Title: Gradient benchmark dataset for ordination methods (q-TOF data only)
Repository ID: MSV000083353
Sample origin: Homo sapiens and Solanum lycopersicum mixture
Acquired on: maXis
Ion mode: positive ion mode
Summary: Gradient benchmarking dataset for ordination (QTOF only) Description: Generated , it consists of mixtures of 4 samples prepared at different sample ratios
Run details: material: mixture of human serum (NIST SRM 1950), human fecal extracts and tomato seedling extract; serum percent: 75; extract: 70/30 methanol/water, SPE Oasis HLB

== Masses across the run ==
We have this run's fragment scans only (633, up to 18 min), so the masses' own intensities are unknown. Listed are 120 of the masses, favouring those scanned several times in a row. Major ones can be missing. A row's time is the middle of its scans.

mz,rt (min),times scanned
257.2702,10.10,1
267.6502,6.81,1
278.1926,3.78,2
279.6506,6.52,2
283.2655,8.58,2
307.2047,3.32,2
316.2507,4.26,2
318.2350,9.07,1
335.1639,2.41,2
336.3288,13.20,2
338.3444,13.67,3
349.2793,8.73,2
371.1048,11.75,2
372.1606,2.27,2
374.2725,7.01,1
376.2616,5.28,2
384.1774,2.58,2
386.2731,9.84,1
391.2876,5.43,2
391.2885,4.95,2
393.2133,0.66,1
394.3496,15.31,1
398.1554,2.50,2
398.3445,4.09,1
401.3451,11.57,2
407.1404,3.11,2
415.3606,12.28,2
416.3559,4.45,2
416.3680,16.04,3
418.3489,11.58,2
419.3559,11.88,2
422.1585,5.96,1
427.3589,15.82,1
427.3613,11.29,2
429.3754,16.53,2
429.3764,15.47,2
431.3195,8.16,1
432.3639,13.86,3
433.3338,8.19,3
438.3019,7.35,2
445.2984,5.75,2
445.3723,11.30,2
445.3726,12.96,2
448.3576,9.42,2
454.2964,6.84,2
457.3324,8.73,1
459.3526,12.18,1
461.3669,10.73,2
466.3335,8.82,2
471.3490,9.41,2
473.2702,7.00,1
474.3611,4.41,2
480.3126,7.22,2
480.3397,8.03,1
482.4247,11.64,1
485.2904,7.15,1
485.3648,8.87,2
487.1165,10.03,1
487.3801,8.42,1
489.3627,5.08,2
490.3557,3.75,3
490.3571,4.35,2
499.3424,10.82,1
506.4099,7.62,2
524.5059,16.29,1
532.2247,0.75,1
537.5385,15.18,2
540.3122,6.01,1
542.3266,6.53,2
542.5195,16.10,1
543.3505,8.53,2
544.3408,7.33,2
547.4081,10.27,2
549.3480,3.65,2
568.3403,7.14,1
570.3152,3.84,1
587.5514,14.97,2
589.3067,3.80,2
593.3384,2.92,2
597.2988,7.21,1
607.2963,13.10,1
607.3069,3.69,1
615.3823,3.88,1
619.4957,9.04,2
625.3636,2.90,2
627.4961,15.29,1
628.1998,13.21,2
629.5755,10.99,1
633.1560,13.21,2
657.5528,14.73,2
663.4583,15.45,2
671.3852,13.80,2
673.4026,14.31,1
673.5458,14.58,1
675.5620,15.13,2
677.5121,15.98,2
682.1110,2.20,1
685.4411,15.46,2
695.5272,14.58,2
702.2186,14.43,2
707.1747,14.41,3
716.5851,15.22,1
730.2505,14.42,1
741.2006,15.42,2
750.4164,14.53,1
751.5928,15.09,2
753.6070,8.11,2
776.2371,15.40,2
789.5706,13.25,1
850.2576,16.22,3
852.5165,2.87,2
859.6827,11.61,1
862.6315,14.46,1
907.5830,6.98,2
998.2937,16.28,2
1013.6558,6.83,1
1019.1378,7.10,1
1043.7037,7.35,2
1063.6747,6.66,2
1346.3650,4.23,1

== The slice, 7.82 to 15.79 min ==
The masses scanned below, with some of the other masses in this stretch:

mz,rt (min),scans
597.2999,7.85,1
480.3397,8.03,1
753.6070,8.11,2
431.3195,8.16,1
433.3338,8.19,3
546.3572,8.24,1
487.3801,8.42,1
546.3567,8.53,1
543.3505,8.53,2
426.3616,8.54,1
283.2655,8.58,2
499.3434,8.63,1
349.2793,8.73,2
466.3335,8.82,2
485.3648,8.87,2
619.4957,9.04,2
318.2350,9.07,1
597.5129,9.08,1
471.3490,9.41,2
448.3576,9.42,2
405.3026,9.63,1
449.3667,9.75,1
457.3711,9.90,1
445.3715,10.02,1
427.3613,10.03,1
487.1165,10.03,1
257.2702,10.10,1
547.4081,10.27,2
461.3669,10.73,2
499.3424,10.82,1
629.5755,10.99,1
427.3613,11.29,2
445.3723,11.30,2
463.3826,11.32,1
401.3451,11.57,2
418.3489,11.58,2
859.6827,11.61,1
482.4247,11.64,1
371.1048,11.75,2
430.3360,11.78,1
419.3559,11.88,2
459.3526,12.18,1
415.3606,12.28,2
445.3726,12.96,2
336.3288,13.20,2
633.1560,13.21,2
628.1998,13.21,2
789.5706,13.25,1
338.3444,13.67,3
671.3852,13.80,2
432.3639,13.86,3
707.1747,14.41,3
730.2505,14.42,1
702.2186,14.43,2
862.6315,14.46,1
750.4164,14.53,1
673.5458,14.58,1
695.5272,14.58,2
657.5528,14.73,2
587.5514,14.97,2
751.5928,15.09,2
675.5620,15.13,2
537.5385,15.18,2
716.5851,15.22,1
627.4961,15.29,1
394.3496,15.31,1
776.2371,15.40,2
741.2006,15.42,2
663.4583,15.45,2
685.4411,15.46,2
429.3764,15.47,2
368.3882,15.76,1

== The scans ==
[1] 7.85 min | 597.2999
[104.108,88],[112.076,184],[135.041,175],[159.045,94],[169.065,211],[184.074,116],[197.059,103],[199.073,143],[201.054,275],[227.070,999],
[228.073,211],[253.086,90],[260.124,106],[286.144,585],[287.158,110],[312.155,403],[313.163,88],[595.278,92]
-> Fragment formulas: 286.144 C17H20NO3+, 227.070 C14H11O3+. Ion C36H41N2O6+, likely [M+H]+ of C36H40N2O6; structure open. Class: Benzodioxoles.
Ranked candidates for C36H40N2O6 [M+H]+:
O=C(C1C=CC(C=Cc2ccc3c(c2)OCO3)C(C=Cc2ccc3c(c2)OCO3)C1C(=O)N1CCCCC1)N1CCCCC1: 7%
Pipercyclobutanamide B, O=C(C=CC1C(C=CC=Cc2ccc3c(c2)OCO3)C(C(=O)N2CCCCC2)C1c1ccc2c(c1)OCO2)N1CCCCC1: 5%
O=C(C=CC1C(C=Cc2ccc3c(c2)OCO3)C(C=Cc2ccc3c(c2)OCO3)C1C(=O)N1CCCCC1)N1CCCCC1: 4%
O=C(C=CC1C(C=Cc2ccc3c(c2)OCO3)C(C=CC(=O)N2CCCCC2)C1c1ccc2c(c1)OCO2)N1CCCCC1 (in silico): 4%
other: 80%

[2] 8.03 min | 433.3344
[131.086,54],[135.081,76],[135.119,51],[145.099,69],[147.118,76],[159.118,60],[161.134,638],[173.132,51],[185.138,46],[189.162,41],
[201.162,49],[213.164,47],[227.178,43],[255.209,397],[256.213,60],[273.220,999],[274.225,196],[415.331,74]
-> The ion is C27H45O4+. A better scan would help confirm this.

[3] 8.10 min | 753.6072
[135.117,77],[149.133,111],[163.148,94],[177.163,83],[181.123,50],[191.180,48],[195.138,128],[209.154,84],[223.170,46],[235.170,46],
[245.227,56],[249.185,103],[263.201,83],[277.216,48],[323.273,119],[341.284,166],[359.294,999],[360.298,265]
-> Assigned ions: 359.294 C24H39O2+, 341.284 C24H37O+, 323.273 C24H35+, 195.138 C12H19O2+. The ion is C48H81O6+. Class: Steroids and steroid derivatives.

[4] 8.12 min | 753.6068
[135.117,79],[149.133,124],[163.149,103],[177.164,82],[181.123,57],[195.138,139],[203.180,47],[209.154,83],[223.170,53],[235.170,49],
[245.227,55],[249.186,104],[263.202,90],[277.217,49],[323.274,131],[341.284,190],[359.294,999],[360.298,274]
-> Fragment formulas: 359.294 C24H39O2+, 341.284 C24H37O+, 323.274 C24H35+, 249.186 C16H25O2+, 195.138 C12H19O2+, 149.133 C11H17+. The ion is C48H81O6+. Class: Steroids and steroid derivatives.

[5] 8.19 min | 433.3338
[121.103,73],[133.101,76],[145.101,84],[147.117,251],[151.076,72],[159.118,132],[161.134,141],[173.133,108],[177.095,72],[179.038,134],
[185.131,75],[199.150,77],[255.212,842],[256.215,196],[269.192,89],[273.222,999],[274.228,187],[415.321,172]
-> Assigned ions: 415.321 C27H43O3+, 273.222 C19H29O+, 255.212 C19H27+, 173.133 C13H17+, 159.118 C12H15+, 147.117 C11H15+. Ion C27H45O4+, likely [M+H]+ of C27H44O4; structure open.

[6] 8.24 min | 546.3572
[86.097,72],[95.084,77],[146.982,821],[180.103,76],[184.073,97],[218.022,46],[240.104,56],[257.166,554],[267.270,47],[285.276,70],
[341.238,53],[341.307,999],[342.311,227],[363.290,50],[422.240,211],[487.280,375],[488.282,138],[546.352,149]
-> Peaks explained: 341.307 C21H41O3+, 146.982 C2H5NaO4P+. Ion C26H54NNaO7P+, likely [M+Na]+ of C26H54NO7P; structure open. Class: Glycerophospholipids.

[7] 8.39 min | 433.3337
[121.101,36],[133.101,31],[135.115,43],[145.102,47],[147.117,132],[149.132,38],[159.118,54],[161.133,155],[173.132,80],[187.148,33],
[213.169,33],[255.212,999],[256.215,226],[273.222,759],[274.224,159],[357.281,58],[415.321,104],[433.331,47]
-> Peaks explained: 415.321 C27H43O3+, 273.222 C19H29O+, 255.212 C19H27+, 173.132 C13H17+, 161.133 C12H17+, 147.117 C11H15+. The ion is C27H45O4+.

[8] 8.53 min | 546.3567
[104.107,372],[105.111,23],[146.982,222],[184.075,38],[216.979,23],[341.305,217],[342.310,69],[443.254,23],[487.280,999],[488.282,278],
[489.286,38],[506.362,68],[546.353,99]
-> Neutral losses: C3H9N (trimethylamine) to 487.280. Diagnostic: 104.107 choline. C26H54NO7P, seen as [M+Na]+: LPC 18:0. Belongs to lysophosphatidylcholine.

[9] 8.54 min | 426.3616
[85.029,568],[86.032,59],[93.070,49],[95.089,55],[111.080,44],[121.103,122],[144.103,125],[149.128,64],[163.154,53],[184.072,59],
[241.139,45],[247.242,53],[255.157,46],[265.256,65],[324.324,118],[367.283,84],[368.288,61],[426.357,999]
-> Assigned product ions: 247.242 C18H31+, 144.103 C7H14NO2+, 85.029 C4H5O2+. Level 3: CAR 18:1 | C25H47NO4 | [M+H]+. The chain is known only by its carbons and double bonds.

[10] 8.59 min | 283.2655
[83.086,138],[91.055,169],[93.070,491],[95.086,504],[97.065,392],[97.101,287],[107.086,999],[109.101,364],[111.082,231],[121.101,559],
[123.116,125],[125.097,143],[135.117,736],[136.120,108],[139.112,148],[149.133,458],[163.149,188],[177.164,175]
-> Assigned ions: 135.117 C10H15+, 121.101 C9H13+, 107.086 C8H11+. Ion C18H35O2+, likely [M+H]+ of C18H34O2; structure open. Class: Fatty Acyls.

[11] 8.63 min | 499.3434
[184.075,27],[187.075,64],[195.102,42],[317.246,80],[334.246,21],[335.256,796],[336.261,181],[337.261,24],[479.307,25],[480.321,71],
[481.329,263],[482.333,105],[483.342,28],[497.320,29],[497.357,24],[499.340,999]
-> Fragment formulas: 481.329 C29H46NaO4+, 335.256 C19H36NaO3+, 317.246 C19H34NaO2+, 195.102 C11H15O3+. Ion C29H48NaO5+, likely [M+Na]+ of C29H48O5; structure open. Class: Prenol lipids.
Ranked candidates for C29H48O5 [M+Na]+:
CC1=C(C)C(=O)C(CCC(C)(O)CCCC(C)CCCC(C)CCCC(C)C(=O)O)=C(C)C1=O: 20%
Cc1c(C)c2c(c(C)c1O)CCC(C)(CCCC(C)CCCC(C)(O)CCCC(C)C(=O)O)O2 (in silico): 14%
other: 66%

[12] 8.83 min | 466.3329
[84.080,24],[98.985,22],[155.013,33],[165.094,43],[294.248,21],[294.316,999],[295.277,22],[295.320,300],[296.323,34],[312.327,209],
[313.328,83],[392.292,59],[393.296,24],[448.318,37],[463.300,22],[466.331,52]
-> Assigned ions: 312.327 C20H42NO+, 294.316 C20H40N+. Ion C23H49NO6P+, likely [M+H]+ of C23H48NO6P; structure open. Class: Glycerophospholipids.
Ranked candidates for C23H48NO6P [M+H]+:
CCCCCCCCC=CCCCCCCCCNCCOP(=O)(O)OCC(O)CO (in silico): 9%
other: 91%

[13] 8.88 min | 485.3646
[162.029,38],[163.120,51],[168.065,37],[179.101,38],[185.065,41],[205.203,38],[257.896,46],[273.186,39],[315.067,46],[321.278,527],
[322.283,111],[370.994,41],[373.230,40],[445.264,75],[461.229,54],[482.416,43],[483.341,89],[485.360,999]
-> Ion C29H50NaO4+, likely [M+Na]+ of C29H50O4; structure open. Class: Prenol lipids. This ion alone may not settle the call.

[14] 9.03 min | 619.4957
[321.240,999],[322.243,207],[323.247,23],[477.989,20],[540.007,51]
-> Tentative composition C36H68NaO6+.

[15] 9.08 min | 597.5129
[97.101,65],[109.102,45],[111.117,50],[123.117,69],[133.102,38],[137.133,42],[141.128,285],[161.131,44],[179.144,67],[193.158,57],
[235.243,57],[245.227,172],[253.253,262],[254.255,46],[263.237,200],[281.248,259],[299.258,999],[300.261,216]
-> Fragment formulas: 299.258 C18H35O3+, 281.248 C18H33O2+, 253.253 C17H33O+, 141.128 C9H17O+. The ion is C36H69O6+.

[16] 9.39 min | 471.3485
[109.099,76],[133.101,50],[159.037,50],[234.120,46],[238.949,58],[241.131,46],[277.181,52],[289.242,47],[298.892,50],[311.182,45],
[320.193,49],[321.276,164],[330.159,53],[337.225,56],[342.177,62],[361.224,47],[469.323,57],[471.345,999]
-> Tentative composition C28H48NaO4+. A better scan would help confirm this.

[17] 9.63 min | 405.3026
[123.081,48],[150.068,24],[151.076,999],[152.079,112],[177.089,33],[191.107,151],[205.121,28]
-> Peaks explained: 191.107 C12H15O2+, 151.076 C9H11O2+. The ion is C25H41O4+. Class: Prenol lipids.

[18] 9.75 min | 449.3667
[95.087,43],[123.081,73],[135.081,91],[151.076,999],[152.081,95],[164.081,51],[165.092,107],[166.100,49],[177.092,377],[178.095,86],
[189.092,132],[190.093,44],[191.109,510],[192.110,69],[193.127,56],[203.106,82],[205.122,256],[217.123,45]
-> Small ions: 165.092 C10H13O2+, 135.081 C9H11O+, 123.081 C8H11O+. No confident formula. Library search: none.

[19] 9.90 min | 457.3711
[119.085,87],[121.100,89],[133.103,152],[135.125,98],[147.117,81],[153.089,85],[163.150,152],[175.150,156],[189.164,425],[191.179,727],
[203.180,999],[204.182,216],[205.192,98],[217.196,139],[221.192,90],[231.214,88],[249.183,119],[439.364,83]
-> The ion is C30H49O3+. This ion alone may not settle the call.

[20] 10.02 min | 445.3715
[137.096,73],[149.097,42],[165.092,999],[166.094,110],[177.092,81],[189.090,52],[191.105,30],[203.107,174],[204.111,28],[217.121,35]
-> Fragment formulas: 203.107 C13H15O2+, 177.092 C11H13O2+, 165.092 C10H13O2+, 149.097 C10H13O+, 137.096 C9H13O+. The ion is C29H49O3+. Class: Prenol lipids.

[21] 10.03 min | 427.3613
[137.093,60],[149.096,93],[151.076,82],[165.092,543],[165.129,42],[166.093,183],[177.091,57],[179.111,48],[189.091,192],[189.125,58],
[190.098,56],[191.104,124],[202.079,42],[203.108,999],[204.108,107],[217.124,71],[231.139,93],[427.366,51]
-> Peaks explained: 203.108 C13H15O2+, 189.091 C12H13O2+, 165.092 C10H13O2+, 149.096 C10H13O+. The ion is C29H47O2+. Class: Prenol lipids.
Ranked candidates:
CC(C)=CCCC(C)=CCCC(C)CCCC1(C)CCc2c(C)c(O)c(C)c(C)c2O1 as [M+H]+: 19%
Cc1c(C)c2c(c(C)c1O)CC(=O)C(C)(CCCC(C)CCCC(C)CCCC(C)C)O2 as [M+H-H2O]+: 7%
other: 74%

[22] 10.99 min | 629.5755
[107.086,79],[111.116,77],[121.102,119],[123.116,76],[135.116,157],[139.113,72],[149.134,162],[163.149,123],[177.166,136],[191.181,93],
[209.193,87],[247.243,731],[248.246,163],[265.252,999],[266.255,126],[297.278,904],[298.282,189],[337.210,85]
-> Fragment formulas: 297.278 C19H37O2+, 265.252 C18H33O+. The ion is C38H77O6+. Class: Fatty Acyls.

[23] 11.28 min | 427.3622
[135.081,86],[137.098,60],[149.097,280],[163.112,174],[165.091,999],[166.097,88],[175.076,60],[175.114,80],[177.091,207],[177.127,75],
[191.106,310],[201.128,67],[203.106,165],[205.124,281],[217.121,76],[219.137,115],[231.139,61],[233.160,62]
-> Fragment formulas: 177.091 C11H13O2+, 165.091 C10H13O2+, 163.112 C11H15O+, 149.097 C10H13O+. The ion is C29H47O2+. Class: Prenol lipids.
Ranked candidates for C29H46O2 [M+H]+:
CC(C)=CCCC(C)=CCCC(C)CCCC1(C)CCc2c(C)c(O)c(C)c(C)c2O1: 45%
other: 55%

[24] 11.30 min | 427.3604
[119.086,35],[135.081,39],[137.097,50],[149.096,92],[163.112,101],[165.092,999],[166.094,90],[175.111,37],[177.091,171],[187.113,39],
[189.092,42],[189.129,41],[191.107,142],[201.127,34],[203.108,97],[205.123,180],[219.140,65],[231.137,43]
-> Assigned product ions: 205.123 C13H17O2+, 203.108 C13H15O2+, 191.107 C12H15O2+, 177.091 C11H13O2+, 165.092 C10H13O2+, 163.112 C11H15O+. The ion is C29H47O2+. Class: Prenol lipids.
Ranked candidates for C29H46O2 [M+H]+:
CC(C)=CCCC(C)=CCCC(C)CCCC1(C)CCc2c(C)c(O)c(C)c(C)c2O1: 46%
other: 54%

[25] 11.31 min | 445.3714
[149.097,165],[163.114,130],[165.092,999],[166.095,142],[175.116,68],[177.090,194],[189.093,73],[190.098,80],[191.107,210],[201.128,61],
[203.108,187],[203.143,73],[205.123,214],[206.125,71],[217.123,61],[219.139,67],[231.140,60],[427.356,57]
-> The ion is C29H49O3+. Class: Prenol lipids.
Ranked candidates for C29H48O3 [M+H]+:
Cc1c(C)c2c(c(C)c1O)CC(=O)C(C)(CCCC(C)CCCC(C)CCCC(C)C)O2: 7%
Cc1c(C)c2c(c(C)c1O)CCC(C)(CCCC(C)CCCC(C)CCCC(C)C=O)O2 (in silico): 5%
other: 88%

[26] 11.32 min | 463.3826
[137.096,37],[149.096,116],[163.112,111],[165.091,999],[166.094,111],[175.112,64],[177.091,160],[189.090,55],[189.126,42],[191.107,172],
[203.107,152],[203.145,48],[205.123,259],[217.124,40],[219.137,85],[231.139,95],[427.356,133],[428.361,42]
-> Fragment formulas: 427.356 C29H47O2+, 205.123 C13H17O2+, 203.107 C13H15O2+, 191.107 C12H15O2+, 177.091 C11H13O2+, 165.091 C10H13O2+. Ion C29H51O4+, likely [M+H]+ of C29H50O4; structure open. Class: Prenol lipids.
Ranked candidates for C29H50O4 [M+H]+:
Cc1c(C)c2c(c(C)c1O)CCC(C)(CCCC(C)CCCC(C)(O)CCCC(C)(C)O)O2: 22%
Cc1c(C)c2c(c(C)c1O)CCC(C)(CCCC(C)CC(O)CC(C)CCCC(C)(C)O)O2: 5%
CC1=C(C)C(=O)C(CCC(C)(O)CCCC(C)CCCC(C)CCCC(C)CO)=C(C)C1=O: 4%
other: 69%

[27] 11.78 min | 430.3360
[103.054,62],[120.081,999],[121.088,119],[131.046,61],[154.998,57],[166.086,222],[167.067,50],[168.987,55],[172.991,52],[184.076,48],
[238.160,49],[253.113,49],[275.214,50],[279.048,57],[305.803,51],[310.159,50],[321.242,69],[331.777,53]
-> Assigned product ions: 321.242 C20H33O3+, 184.076 C12H10NO+, 166.086 C9H12NO2+, 120.081 C8H10N+, 103.054 C8H7+. The ion is C27H44NO3+.

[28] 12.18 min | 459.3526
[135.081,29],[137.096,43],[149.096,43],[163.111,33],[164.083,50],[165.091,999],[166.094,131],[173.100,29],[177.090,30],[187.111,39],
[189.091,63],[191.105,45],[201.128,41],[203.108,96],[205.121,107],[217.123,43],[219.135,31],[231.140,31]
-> Tentative composition C29H47O4+. Class: Prenol lipids. A better scan would help confirm this.

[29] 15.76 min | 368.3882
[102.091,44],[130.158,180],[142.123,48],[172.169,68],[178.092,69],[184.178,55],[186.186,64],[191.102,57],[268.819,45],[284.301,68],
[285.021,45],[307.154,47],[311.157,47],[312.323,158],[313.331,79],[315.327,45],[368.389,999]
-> Precursor loses C4H8 to 312.323. Small ions: 142.123 C8H16NO+. No confident formula. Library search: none.

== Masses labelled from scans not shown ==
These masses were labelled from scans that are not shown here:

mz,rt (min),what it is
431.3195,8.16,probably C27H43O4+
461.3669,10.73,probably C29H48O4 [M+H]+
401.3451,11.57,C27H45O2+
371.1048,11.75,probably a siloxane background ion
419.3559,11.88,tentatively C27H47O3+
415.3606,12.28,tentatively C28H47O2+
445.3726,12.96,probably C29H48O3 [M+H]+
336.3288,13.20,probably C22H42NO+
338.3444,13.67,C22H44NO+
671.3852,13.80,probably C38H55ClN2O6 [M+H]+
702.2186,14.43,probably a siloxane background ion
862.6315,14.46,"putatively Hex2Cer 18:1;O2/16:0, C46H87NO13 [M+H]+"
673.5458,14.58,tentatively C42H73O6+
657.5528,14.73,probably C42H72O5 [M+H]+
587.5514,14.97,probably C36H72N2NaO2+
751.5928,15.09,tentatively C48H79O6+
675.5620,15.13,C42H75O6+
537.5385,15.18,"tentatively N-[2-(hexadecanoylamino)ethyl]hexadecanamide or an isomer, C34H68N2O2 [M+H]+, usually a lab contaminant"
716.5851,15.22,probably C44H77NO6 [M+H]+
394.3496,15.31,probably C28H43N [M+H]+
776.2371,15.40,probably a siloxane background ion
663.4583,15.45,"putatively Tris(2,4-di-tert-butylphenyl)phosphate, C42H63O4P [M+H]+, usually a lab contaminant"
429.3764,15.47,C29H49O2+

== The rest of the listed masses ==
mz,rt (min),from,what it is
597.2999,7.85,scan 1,probably C36H40N2O6 [M+H]+
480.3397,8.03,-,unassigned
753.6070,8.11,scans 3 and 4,C48H81O6+
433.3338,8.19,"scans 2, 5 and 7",probably C27H44O4 [M+H]+
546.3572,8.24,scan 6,probably C26H54NO7P [M+Na]+
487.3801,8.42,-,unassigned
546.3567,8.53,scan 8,"putatively LPC 18:0, C26H54NO7P [M+Na]+"
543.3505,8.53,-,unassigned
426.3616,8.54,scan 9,"CAR 18:1, C25H47NO4 [M+H]+"
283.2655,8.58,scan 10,probably C18H34O2 [M+H]+
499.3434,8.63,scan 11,probably C29H48O5 [M+Na]+
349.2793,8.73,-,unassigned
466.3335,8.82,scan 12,probably C23H48NO6P [M+H]+
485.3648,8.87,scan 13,probably C29H50O4 [M+Na]+
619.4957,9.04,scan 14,tentatively C36H68NaO6+
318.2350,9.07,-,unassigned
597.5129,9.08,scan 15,C36H69O6+
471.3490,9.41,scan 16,tentatively C28H48NaO4+
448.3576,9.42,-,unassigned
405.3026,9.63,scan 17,C25H41O4+
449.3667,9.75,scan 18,unassigned
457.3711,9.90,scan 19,probably C30H49O3+
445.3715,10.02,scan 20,C29H49O3+
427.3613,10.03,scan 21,C29H47O2+
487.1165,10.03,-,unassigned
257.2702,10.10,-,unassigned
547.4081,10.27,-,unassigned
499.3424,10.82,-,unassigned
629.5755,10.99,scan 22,C38H77O6+
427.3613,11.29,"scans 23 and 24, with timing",probably [M+H-2H2O]+ of the molecule that gives 463.3826 (C29H50O4)
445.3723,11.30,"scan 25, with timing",probably [M+H-H2O]+ of the molecule that gives 463.3826 (C29H50O4)
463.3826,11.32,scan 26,probably C29H50O4 [M+H]+
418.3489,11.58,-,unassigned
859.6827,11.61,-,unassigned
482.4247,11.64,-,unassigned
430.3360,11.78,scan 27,C27H44NO3+
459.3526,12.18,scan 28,tentatively C29H47O4+
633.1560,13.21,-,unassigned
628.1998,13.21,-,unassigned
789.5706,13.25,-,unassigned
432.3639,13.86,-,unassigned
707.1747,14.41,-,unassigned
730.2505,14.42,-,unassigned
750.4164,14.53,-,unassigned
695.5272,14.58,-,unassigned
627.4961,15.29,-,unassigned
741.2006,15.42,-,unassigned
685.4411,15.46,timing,"probably [M+Na]+ of the molecule that gives 663.4583 (putatively Tris(2,4-di-tert-butylphenyl)phosphate), usually a lab contaminant"
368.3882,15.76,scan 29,unassigned

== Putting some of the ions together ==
- At 11.32 min, 3 masses probably come from one molecule, C29H50O4: 463.3826 [M+H]+, 445.3723 [M+H-H2O]+ and 427.3613 [M+H-2H2O]+.
- At 15.45 min, 2 masses probably come from one molecule, putatively Tris(2,4-di-tert-butylphenyl)phosphate (C42H63O4P), usually a lab contaminant: 663.4583 [M+H]+ and 685.4411 [M+Na]+.